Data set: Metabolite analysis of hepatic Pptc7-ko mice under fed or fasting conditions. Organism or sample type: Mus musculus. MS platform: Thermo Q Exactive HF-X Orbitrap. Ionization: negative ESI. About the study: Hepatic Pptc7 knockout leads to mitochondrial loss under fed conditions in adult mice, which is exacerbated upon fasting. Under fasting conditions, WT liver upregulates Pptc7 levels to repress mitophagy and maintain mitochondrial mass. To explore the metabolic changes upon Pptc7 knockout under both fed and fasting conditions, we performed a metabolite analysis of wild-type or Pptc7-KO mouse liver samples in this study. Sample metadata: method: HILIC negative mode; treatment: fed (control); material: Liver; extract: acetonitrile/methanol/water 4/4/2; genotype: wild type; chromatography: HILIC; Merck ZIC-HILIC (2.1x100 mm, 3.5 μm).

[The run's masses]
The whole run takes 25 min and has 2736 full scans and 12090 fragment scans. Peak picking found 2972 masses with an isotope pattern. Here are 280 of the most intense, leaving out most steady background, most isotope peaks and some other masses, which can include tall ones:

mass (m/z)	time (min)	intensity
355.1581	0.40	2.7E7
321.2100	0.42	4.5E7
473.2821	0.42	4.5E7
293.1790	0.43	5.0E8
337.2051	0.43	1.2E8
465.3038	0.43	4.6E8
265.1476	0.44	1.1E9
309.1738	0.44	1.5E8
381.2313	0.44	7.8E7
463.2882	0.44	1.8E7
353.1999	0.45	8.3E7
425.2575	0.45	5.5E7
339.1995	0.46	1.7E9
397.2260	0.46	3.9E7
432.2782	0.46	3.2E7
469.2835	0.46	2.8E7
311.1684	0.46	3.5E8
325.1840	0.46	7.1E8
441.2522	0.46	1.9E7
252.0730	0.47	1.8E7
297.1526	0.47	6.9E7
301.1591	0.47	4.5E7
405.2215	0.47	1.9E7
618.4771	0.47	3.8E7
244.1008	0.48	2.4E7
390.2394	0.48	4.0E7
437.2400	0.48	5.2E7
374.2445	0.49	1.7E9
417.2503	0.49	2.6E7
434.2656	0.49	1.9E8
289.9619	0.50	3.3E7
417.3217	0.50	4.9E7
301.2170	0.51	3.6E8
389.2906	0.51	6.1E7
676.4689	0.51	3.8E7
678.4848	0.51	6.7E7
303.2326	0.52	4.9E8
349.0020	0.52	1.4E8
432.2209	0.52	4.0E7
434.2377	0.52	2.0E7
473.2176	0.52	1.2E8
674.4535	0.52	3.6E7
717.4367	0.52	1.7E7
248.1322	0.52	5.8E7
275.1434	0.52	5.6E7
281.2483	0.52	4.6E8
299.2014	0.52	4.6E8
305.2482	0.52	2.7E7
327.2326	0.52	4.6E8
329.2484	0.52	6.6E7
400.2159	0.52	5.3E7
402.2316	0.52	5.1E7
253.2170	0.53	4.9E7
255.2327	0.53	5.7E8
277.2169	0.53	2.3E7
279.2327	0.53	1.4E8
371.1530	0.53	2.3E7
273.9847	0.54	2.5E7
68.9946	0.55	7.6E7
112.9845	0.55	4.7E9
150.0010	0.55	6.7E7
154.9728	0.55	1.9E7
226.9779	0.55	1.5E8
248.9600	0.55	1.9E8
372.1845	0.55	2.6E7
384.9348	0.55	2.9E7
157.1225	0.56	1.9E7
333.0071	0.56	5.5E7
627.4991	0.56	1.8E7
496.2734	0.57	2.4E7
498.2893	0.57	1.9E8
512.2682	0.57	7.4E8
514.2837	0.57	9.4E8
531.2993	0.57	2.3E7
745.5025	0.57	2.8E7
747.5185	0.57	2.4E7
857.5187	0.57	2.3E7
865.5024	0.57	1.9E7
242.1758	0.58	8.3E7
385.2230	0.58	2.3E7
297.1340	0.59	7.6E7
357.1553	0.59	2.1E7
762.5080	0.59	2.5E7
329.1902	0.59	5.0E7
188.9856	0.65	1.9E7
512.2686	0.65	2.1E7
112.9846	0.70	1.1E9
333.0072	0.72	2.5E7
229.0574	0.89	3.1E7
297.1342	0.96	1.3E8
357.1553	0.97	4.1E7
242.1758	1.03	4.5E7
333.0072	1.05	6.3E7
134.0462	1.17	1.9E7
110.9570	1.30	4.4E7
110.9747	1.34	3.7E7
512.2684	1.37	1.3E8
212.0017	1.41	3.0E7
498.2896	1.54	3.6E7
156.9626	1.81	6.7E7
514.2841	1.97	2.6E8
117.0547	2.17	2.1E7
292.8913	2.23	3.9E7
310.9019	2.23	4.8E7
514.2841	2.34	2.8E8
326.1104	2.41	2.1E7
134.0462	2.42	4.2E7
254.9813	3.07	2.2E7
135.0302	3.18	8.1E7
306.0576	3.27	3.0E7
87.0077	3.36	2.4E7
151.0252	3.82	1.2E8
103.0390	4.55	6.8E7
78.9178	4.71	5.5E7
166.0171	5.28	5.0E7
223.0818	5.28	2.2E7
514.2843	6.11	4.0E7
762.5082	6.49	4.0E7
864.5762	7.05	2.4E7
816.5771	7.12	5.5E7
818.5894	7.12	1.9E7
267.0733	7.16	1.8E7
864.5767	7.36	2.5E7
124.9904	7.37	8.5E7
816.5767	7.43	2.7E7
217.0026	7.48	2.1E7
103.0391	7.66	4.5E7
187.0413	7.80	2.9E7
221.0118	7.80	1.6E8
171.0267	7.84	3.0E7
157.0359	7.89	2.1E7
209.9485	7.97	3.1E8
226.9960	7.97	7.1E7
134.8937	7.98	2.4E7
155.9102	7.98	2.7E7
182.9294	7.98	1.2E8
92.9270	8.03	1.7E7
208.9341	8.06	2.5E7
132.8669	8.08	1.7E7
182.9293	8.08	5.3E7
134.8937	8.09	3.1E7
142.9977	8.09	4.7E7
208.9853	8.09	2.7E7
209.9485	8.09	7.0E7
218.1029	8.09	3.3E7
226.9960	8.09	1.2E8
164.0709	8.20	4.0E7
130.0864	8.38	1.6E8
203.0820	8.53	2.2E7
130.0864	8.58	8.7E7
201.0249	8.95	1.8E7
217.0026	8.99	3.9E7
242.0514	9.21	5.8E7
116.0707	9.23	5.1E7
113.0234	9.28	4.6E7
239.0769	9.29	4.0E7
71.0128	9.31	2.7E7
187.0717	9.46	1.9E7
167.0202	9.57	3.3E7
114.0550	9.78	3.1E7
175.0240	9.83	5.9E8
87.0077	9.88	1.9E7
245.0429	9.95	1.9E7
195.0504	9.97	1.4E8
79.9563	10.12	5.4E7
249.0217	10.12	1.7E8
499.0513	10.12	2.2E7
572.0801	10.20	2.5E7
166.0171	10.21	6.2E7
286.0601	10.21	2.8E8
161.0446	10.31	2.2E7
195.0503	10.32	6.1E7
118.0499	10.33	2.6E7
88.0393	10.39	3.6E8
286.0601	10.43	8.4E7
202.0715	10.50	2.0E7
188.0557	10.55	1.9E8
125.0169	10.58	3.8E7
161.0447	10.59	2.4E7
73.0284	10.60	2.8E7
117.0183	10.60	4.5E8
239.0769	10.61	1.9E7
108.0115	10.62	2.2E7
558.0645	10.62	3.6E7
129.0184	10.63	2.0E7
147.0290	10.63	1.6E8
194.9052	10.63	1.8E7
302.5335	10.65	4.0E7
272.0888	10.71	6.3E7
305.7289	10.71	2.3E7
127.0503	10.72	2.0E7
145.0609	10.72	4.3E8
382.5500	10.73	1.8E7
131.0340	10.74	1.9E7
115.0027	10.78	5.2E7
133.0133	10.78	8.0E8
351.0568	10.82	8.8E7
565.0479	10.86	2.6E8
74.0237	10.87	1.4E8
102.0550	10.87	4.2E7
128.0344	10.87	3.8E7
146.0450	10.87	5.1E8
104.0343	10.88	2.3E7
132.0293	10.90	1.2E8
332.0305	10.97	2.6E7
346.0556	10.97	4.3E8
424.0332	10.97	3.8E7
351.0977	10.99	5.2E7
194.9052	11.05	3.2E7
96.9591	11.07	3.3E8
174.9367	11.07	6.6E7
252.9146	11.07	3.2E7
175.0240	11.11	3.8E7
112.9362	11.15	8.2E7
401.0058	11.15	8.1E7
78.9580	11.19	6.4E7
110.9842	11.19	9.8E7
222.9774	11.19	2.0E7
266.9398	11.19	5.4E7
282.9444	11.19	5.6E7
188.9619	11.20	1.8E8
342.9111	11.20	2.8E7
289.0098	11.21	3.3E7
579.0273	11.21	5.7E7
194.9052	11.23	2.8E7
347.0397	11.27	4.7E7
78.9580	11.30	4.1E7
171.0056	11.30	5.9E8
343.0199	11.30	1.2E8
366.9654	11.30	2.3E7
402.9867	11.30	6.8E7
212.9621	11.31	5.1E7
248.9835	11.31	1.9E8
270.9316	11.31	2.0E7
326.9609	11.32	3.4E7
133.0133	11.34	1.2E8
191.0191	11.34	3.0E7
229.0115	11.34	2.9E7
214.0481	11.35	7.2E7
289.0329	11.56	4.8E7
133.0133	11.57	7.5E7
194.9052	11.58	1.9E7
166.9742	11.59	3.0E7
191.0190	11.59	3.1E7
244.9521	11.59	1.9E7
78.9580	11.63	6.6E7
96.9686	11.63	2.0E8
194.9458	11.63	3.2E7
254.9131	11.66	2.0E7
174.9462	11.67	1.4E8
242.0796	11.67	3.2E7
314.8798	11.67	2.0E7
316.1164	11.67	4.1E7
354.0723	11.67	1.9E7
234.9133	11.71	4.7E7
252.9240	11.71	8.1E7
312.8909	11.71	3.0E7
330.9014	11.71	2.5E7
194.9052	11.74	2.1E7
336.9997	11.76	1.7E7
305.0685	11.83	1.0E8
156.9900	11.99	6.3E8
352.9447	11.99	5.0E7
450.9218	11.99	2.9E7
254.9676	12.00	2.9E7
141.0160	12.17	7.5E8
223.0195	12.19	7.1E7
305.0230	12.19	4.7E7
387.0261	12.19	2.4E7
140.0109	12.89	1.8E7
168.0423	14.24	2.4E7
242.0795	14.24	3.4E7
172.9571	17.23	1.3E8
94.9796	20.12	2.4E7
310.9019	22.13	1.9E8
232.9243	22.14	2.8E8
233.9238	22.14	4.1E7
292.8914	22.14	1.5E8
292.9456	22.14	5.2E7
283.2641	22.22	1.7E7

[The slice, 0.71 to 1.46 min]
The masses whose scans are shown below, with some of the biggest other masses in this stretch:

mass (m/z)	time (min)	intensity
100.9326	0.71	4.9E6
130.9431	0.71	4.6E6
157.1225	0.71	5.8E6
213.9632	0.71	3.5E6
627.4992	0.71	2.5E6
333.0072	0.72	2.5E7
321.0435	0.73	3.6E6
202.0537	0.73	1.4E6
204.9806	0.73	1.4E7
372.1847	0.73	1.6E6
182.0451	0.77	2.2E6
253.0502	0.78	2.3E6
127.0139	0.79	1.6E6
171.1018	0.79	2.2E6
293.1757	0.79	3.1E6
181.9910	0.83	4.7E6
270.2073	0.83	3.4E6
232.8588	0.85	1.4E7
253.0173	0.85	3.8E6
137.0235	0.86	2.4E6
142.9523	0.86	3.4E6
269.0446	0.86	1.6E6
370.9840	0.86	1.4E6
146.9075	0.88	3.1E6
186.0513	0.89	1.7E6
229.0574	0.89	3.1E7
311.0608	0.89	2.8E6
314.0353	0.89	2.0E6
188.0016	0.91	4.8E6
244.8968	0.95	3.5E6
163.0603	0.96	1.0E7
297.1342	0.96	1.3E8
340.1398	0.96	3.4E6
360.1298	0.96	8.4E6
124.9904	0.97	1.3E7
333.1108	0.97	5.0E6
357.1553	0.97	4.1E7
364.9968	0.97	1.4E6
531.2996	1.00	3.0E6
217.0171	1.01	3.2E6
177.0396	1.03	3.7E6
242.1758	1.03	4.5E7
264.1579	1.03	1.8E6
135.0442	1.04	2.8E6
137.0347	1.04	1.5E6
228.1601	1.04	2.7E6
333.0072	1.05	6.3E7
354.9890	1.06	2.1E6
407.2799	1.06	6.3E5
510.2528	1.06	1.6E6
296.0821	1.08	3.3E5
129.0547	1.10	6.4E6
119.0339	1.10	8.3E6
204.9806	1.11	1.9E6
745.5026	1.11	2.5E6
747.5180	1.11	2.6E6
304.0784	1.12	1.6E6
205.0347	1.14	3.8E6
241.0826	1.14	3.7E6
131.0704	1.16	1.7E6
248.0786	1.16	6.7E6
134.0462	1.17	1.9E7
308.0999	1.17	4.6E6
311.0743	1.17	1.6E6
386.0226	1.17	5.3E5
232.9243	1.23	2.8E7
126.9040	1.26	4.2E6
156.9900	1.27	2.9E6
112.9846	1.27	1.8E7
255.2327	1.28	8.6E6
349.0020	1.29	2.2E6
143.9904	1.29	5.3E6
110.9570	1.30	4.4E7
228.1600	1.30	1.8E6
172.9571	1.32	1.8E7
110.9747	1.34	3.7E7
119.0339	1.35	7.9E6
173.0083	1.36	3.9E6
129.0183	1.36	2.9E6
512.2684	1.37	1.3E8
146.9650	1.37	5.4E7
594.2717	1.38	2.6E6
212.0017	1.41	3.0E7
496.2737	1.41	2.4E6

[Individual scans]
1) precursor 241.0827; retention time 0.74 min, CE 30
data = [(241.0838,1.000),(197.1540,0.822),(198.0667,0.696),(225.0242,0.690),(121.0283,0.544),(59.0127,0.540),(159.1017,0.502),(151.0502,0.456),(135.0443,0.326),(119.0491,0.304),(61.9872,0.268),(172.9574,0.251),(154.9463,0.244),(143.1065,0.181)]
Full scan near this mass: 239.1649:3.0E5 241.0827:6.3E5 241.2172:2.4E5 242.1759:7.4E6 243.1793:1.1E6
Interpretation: No annotation.

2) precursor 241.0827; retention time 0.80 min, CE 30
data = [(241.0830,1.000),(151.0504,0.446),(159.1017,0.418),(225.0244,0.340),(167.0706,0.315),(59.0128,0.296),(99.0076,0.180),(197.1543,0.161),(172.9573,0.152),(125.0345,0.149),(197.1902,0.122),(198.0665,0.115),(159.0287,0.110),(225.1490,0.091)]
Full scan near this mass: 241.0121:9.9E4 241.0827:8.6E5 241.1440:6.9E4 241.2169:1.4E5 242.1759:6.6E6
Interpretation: Peaks explained: 167.0706 C9H11O3-, 151.0504 C7H7N2O2-, 59.0128 C2H3O2-. Tentatively Thymidine, Cc1cn(C2CC(O)C(CO)O2)c(=O)[nH]c1=O (C10H14N2O5, [M-H]-). (p = 0.60). Likely class: Pyrimidine nucleosides.
Ranked candidates for C10H14N2O5 [M-H]-: 0.60 Thymidine, Cc1cn(C2CC(O)C(CO)O2)c(=O)[nH]c1=O; 0.03 COc1ccn(C2CC(O)C(CO)O2)c(=O)n1; 0.37 none of these

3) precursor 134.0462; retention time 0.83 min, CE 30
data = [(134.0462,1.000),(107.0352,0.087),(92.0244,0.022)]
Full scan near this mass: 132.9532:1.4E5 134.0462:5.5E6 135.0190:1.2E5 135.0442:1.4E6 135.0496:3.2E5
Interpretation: Precursor loses HCN to 107.0352. Ion formula probably C5H4N5-. This scan alone may not settle the call. (p = 0.90)

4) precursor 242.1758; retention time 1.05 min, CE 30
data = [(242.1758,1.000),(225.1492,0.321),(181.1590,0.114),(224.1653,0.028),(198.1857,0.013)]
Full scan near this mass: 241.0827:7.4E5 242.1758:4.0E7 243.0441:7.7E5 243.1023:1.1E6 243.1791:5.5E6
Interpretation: Likely formula C13H25NO3 ([M-H]-, ion C13H24NO3-). (p = 1.00). Likely class: Fatty Acyls.
Ranked candidates for C13H25NO3 [M-H]-: 0.17 13-amino-13-oxotridecanoic acid, NC(=O)CCCCCCCCCCCC(=O)O (in silico); 0.83 none of these

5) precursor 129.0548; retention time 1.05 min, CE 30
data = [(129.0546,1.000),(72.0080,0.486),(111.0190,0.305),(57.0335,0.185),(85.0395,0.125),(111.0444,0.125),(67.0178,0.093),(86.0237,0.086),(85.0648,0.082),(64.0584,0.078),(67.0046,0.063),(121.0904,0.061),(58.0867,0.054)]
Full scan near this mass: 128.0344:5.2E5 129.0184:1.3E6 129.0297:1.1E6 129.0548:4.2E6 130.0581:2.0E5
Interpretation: Precursor loses H2O to 111.0444, CO2 to 85.0648. Ion formula probably C6H9O3-. This scan alone may not settle the call.

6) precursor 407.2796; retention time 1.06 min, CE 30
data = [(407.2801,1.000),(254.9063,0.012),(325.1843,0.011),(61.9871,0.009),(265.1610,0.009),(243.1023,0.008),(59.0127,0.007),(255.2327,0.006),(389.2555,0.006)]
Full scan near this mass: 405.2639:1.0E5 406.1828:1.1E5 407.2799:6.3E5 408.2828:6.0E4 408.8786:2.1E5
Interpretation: Ion formula probably C24H39O5-. This scan alone may not settle the call.

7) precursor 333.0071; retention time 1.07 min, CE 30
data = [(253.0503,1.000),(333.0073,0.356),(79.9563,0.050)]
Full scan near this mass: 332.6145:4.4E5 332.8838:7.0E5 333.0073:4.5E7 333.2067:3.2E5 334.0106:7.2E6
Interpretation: Likely formula C15H10O7S ([M-H]-, ion C15H9O7S-). (p = 0.96)

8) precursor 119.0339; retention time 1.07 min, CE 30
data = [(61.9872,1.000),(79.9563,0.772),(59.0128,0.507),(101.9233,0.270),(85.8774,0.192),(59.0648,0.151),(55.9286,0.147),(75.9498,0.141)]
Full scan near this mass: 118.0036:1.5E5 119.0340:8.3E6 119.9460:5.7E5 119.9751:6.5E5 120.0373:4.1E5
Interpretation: The ion at 59.0128 would be the monomer if this is a proton-bound dimer. Precursor loses C2H4O2 to 59.0128.

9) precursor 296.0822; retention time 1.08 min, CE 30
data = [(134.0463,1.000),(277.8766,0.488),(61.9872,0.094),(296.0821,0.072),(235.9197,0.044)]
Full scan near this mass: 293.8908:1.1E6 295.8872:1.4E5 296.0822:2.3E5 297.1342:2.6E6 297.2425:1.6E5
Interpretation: Ion formula probably C11H14N5O3S-. (p = 0.62)

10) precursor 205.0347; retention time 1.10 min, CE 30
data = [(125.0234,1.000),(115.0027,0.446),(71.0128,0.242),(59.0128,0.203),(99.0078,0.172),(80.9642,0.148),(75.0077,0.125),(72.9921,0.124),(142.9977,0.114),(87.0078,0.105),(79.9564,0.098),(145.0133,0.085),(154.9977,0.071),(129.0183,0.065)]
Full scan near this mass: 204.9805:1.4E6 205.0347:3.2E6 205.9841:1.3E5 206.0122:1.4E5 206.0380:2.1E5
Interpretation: Fragments: 125.0234 C6H5O3-, 115.0027 C4H3O4-, 99.0078 C4H3O3-, 75.0077 C2H3O3-, 71.0128 C3H3O2-, 59.0128 C2H3O2-. Likely formula C7H10O7 ([M-H]-, ion C7H9O7-). (p = 0.96)

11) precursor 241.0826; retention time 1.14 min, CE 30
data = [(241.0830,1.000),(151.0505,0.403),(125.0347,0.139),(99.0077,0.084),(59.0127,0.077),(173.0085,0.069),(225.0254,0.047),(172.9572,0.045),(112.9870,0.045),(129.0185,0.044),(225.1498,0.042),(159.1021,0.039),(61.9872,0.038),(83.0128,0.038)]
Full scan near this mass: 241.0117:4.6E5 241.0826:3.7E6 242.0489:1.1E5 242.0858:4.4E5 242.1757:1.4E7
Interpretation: Candidate ion formulas, none certain: C10H13N2O5-, score 0.72. If right, neutral C10H14N2O5, [M-H]-. Under C10H13N2O5-: peaks explained: 151.0505 C7H7N2O2-, 125.0347 C5H5N2O2-, 99.0077 C4H3O3-.

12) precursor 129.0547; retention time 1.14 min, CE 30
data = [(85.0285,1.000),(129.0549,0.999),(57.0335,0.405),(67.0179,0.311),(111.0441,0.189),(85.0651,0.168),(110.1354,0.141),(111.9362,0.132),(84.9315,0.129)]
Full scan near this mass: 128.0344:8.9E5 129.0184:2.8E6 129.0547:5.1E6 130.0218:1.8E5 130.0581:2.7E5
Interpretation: Assigned ions: 85.0285 C4H5O2-, 57.0335 C3H5O-. Ion formula C6H9O3-; adduct and structure open. (p = 1.00)

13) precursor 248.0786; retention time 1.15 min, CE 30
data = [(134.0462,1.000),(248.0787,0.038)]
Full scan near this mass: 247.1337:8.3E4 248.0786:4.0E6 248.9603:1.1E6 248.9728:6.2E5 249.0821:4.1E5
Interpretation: Ion formula C10H10N5O3-; adduct and structure open. This ion alone may not settle the call. (p = 0.96)

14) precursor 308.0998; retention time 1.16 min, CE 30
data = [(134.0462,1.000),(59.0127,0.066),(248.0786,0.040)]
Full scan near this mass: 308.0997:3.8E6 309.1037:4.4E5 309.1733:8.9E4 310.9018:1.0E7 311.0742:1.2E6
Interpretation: Elutes with scan 13, and the two masses fit one molecule, C10H11N5O3, as [M-H]- there and [M+CH3COO]- here. So this ion is probably C12H14N5O5-.
Ranked candidates for C12H15N5O5 [M-H]-: 0.37 CC(=O)OCC1OC(n2cnc3c(N)ncnc32)C(O)C1O; 0.07 CC(=O)OC1C(CO)OC(n2cnc3c(N)ncnc32)C1O; 0.05 CC(=O)OC1C(O)C(CO)OC1n1cnc2c(N)ncnc21; 0.51 none of these

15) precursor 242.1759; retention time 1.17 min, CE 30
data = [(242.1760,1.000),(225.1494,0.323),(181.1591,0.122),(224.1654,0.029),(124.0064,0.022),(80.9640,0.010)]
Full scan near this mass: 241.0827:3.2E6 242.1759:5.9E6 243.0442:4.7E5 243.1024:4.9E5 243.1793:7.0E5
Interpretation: Assigned ions: 225.1494 C13H21O3-, 181.1591 C12H21O-. Likely formula C13H25NO3 ([M-H]-, ion C13H24NO3-). (p = 1.00). Likely class: Fatty Acyls.
Ranked candidates for C13H25NO3 [M-H]-: 0.17 13-amino-13-oxotridecanoic acid, NC(=O)CCCCCCCCCCCC(=O)O (in silico); 0.83 none of these

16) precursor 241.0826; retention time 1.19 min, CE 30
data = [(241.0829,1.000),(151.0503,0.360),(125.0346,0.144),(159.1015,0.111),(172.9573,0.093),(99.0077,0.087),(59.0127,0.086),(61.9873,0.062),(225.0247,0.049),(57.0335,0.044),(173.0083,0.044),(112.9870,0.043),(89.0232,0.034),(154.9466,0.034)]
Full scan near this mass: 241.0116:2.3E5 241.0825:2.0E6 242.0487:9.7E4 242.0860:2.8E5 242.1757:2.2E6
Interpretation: Assigned product ions: 151.0503 C7H7N2O2-, 125.0346 C5H5N2O2-. Ion formula C10H13N2O5-; adduct and structure open. (p = 0.98)

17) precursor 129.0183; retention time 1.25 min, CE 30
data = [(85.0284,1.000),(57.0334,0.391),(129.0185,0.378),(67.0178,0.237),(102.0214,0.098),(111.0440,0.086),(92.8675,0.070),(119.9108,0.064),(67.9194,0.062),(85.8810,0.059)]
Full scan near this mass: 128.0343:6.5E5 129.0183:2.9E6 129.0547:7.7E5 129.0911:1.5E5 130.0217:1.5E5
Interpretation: Assigned ions: 85.0284 C4H5O2-, 57.0334 C3H5O-. Likely formula C5H6O4 ([M-H]-, ion C5H5O4-). (p = 0.92).
Ranked candidates for C5H6O4 [M-H]-: 0.07 CC(O)=CC(=O)C(=O)O; 0.06 Citraconic acid, CC(=CC(=O)O)C(=O)O; 0.03 2-(4-oxooxetan-2-yl)acetic acid, O=C(O)CC1CC(=O)O1; 0.84 none of these

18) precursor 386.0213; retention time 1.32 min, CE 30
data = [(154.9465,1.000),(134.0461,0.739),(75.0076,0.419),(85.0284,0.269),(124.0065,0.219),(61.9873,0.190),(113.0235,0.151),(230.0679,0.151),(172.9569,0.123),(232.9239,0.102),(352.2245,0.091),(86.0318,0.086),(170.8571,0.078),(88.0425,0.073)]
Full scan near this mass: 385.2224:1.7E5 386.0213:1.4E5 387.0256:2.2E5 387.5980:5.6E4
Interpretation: No confident match or formula.

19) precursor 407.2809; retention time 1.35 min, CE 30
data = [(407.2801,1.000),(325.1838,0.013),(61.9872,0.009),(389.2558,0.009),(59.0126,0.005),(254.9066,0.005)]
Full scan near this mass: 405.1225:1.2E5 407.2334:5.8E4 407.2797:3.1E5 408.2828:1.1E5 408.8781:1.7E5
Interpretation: Ion formula probably C24H39O5-. This scan alone may not settle the call.

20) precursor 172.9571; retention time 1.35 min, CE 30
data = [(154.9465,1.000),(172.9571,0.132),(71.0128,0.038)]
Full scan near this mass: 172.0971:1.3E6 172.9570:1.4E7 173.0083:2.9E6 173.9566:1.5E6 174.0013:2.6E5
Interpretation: Reads as inorganic or metal-containing ion. (p = 0.80)

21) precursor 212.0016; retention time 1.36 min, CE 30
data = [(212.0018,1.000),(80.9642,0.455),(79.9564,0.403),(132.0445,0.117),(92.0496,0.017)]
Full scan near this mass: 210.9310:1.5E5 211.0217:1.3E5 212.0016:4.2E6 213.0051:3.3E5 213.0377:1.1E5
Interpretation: Level 2: Indoxyl sulfate | C8H7NO4S | [M-H]- | c1[nH]c2ccccc2c1OS(=O)(=O)O. Class: Organic sulfuric acids and derivatives.

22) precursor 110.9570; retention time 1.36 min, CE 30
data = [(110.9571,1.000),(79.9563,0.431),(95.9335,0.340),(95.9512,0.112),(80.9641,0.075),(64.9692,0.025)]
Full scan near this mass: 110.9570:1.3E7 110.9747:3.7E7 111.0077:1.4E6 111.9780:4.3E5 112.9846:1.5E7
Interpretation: Reads as inorganic or metal-containing ion. This scan alone may not settle the call. (p = 0.77) The spectrum may be mixed.

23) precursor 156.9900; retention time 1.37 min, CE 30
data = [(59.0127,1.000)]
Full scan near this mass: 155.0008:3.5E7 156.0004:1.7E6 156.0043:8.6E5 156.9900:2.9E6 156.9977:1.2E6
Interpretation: Precursor loses H3PO4 to 59.0127.

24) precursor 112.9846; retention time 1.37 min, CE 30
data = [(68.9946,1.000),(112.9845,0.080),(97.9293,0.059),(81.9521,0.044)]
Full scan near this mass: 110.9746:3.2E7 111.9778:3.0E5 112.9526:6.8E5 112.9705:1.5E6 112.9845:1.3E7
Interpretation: Precursor loses CO2 to 68.9946. [M-H]- of C2HF3O2, probably Trifluoroacetic acid, O=C(O)C(F)(F)F. (p = 0.82).
Ranked candidates for C2HF3O2 [M-H]-: 0.82 Trifluoroacetic acid, O=C(O)C(F)(F)F; 0.18 none of these

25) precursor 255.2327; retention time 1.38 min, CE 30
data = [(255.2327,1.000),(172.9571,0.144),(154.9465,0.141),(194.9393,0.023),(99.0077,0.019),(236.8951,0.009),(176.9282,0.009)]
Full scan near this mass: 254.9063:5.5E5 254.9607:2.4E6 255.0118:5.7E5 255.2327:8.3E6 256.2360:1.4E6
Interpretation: Likely formula C16H32O2 ([M-H]-, ion C16H31O2-).

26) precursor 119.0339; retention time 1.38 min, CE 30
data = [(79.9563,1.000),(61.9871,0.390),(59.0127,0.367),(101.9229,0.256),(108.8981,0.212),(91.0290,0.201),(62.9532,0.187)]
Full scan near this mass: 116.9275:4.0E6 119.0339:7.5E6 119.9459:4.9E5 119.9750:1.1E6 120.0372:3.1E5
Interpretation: Precursor loses C2H4O2 to 59.0127.

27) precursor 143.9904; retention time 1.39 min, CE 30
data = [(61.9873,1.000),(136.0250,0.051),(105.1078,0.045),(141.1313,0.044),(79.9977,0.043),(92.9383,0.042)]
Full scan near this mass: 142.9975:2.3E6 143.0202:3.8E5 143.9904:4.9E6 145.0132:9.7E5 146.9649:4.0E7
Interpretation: Likely salt cluster ion: C2H3NO5Na-. This scan alone may not settle the call. (p = 0.92)

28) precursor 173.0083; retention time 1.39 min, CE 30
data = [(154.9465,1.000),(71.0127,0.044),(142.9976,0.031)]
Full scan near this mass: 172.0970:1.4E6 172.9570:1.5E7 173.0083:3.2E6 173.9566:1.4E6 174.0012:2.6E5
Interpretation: Ion formula probably C6H5O6-. This spectrum alone may not be enough to confirm it. Much of the strong signal is not assigned to this ion. The spectrum may be mixed.

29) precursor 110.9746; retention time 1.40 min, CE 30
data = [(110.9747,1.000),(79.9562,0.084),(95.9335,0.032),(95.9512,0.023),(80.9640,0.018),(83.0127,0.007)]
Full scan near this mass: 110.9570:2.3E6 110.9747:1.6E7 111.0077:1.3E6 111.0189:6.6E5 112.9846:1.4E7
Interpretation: Ion formula CH3O4S-; adduct and structure open. (p = 1.00) Likely class: Organic sulfuric acids and derivatives.

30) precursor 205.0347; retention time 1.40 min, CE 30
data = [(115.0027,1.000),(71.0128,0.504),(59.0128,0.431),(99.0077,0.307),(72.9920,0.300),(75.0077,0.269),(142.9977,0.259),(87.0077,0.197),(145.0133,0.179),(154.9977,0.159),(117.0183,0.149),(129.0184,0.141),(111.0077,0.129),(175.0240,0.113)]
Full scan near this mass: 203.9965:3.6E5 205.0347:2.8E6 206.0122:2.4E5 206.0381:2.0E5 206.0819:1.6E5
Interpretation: Fragment formulas: 115.0027 C4H3O4-, 71.0128 C3H3O2-. Ion formula C7H9O7-; adduct and structure open. (p = 1.00)

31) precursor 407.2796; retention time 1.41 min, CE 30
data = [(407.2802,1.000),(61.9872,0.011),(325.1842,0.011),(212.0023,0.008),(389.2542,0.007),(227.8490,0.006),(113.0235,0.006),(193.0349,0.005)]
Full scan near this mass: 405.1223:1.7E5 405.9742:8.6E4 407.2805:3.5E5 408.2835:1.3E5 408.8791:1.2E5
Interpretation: Ion formula probably C24H39O5-. This scan alone may not settle the call.

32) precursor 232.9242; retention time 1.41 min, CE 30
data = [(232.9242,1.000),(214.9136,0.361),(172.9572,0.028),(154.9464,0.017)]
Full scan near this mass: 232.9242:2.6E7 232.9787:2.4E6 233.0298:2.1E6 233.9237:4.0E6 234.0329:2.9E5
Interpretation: Reads as inorganic or metal-containing ion. (p = 0.80)

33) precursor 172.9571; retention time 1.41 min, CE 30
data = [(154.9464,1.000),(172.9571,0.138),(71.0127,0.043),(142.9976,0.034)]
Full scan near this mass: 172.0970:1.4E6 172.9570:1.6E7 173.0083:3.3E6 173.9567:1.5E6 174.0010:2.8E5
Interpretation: Reads as inorganic or metal-containing ion. (p = 0.80)

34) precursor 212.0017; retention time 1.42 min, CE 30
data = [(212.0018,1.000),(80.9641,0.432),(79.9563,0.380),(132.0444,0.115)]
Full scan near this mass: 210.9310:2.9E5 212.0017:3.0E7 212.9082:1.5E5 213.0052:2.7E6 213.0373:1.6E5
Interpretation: Fragment formulas: 132.0444 C8H6NO-, 80.9641 HO3S-. Ion formula C8H6NO4S-; adduct and structure open. (p = 1.00) Likely class: Organic sulfuric acids and derivatives.

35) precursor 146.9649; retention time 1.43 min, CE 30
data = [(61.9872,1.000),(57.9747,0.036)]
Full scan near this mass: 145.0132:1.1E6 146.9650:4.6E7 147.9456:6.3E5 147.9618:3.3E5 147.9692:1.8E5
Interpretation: Reads as inorganic or metal-containing ion. (p = 0.65)

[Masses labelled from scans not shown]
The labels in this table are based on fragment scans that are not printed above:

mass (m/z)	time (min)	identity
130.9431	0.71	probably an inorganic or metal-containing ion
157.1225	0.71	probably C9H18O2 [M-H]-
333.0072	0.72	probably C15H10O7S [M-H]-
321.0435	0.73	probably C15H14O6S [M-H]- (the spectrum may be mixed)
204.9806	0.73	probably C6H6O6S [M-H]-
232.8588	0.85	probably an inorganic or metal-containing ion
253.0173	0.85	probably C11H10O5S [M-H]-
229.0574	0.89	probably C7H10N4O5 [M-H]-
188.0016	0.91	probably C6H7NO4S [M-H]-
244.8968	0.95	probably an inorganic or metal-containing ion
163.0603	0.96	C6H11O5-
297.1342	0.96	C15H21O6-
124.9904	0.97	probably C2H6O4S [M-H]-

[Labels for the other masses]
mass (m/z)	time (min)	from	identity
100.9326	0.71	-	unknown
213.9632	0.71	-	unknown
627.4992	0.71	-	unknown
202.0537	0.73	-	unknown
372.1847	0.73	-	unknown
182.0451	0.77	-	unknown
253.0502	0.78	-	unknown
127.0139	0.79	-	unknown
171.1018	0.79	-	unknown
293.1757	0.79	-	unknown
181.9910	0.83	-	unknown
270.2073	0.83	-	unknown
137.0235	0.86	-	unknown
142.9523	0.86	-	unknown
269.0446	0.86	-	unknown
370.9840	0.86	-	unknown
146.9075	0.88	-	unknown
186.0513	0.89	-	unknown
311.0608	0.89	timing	probably [M-H+CH3COONa]- of the molecule that gives 229.0574 (C7H10N4O5)
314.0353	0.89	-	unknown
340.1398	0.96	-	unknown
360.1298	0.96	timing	probably [M+NO3]- of the molecule that gives 297.1342 (C15H22O6)
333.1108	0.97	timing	probably [M+Cl]- of the molecule that gives 297.1342 (C15H22O6)
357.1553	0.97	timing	probably [M+CH3COO]- of the molecule that gives 297.1342 (C15H22O6)
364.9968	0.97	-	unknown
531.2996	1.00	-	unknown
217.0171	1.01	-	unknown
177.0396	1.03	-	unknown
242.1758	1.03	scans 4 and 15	probably C13H25NO3 [M-H]-
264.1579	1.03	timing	probably [M+Na-2H]- of the molecule that gives 242.1758 (C13H25NO3)
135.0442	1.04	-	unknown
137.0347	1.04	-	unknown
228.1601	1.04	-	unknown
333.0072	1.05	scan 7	probably C15H10O7S [M-H]-
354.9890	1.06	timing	probably [M+Na-2H]- of the molecule that gives 333.0072 (C15H10O7S)
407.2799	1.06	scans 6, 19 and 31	tentatively C24H39O5-
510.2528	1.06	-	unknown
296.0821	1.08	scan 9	tentatively C11H14N5O3S-
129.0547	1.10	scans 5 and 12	tentatively C6H9O3-
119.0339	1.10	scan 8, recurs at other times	unknown (perhaps background, or a peak's tail)
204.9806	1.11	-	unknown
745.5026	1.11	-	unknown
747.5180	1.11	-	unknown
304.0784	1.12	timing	probably [M+NO3]- of the molecule that gives 241.0826 (tentatively Thymidine)
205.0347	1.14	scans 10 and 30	probably C7H10O7 [M-H]-
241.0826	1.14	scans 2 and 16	tentatively Thymidine, C10H14N2O5 [M-H]-
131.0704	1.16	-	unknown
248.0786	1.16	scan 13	probably C10H10N5O3-, which with 308.0999 and 311.0743 fits [M-H]- of C10H11N5O3
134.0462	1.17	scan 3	tentatively C5H4N5-
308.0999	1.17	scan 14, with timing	probably [M+CH3COO]- of the molecule that gives 248.0786 (C10H11N5O3)
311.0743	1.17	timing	probably [M+NO3]- of the molecule that gives 248.0786 (C10H11N5O3)
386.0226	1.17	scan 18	unknown
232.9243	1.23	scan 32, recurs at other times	probably an inorganic or metal-containing ion (perhaps background, or a peak's tail)
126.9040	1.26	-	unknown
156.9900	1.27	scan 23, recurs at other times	unknown (perhaps background, or a peak's tail)
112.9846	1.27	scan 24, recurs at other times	likely Trifluoroacetic acid, C2HF3O2 [M-H]-, usually a lab contaminant (perhaps background, or a peak's tail)
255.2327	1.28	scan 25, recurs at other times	probably C16H32O2 [M-H]- (perhaps background, or a peak's tail)
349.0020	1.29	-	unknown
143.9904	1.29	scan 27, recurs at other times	probably a salt cluster ion (perhaps background, or a peak's tail)
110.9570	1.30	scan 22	probably an inorganic or metal-containing ion
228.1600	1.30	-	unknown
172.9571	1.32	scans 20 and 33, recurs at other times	probably an inorganic or metal-containing ion (perhaps background, or a peak's tail)
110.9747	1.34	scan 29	CH3O4S-
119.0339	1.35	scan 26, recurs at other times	unknown (perhaps background, or a peak's tail)
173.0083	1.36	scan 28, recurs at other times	tentatively C6H5O6- (the spectrum may be mixed) (perhaps background, or a peak's tail)
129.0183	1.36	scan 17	probably C5H6O4 [M-H]-
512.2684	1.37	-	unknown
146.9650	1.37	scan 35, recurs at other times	probably an inorganic or metal-containing ion (perhaps background, or a peak's tail)
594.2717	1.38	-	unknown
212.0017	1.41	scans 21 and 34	putatively Indoxyl sulfate, C8H7NO4S [M-H]-
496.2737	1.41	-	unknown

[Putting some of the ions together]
- At 0.89 min, 2 masses probably come from one molecule, C7H10N4O5: 229.0574 [M-H]- and 311.0608 [M-H+CH3COONa]-.
- At 0.96 min, 4 masses probably come from one molecule, C15H22O6: 297.1342 [M-H]-, 357.1553 [M+CH3COO]-, 333.1108 [M+Cl]- and 360.1298 [M+NO3]-.
- At 1.03 min, 2 masses probably come from one molecule, C13H25NO3: 242.1758 [M-H]- and 264.1579 [M+Na-2H]-.
- At 1.05 min, 2 masses probably come from one molecule, C15H10O7S: 333.0072 [M-H]- and 354.9890 [M+Na-2H]-.
- At 1.14 min, 2 masses probably come from one molecule, tentatively Thymidine (C10H14N2O5): 241.0826 [M-H]- and 304.0784 [M+NO3]-.
- At 1.16 min, 3 masses probably come from one molecule, C10H11N5O3: 248.0786 [M-H]-, 308.0999 [M+CH3COO]- and 311.0743 [M+NO3]-.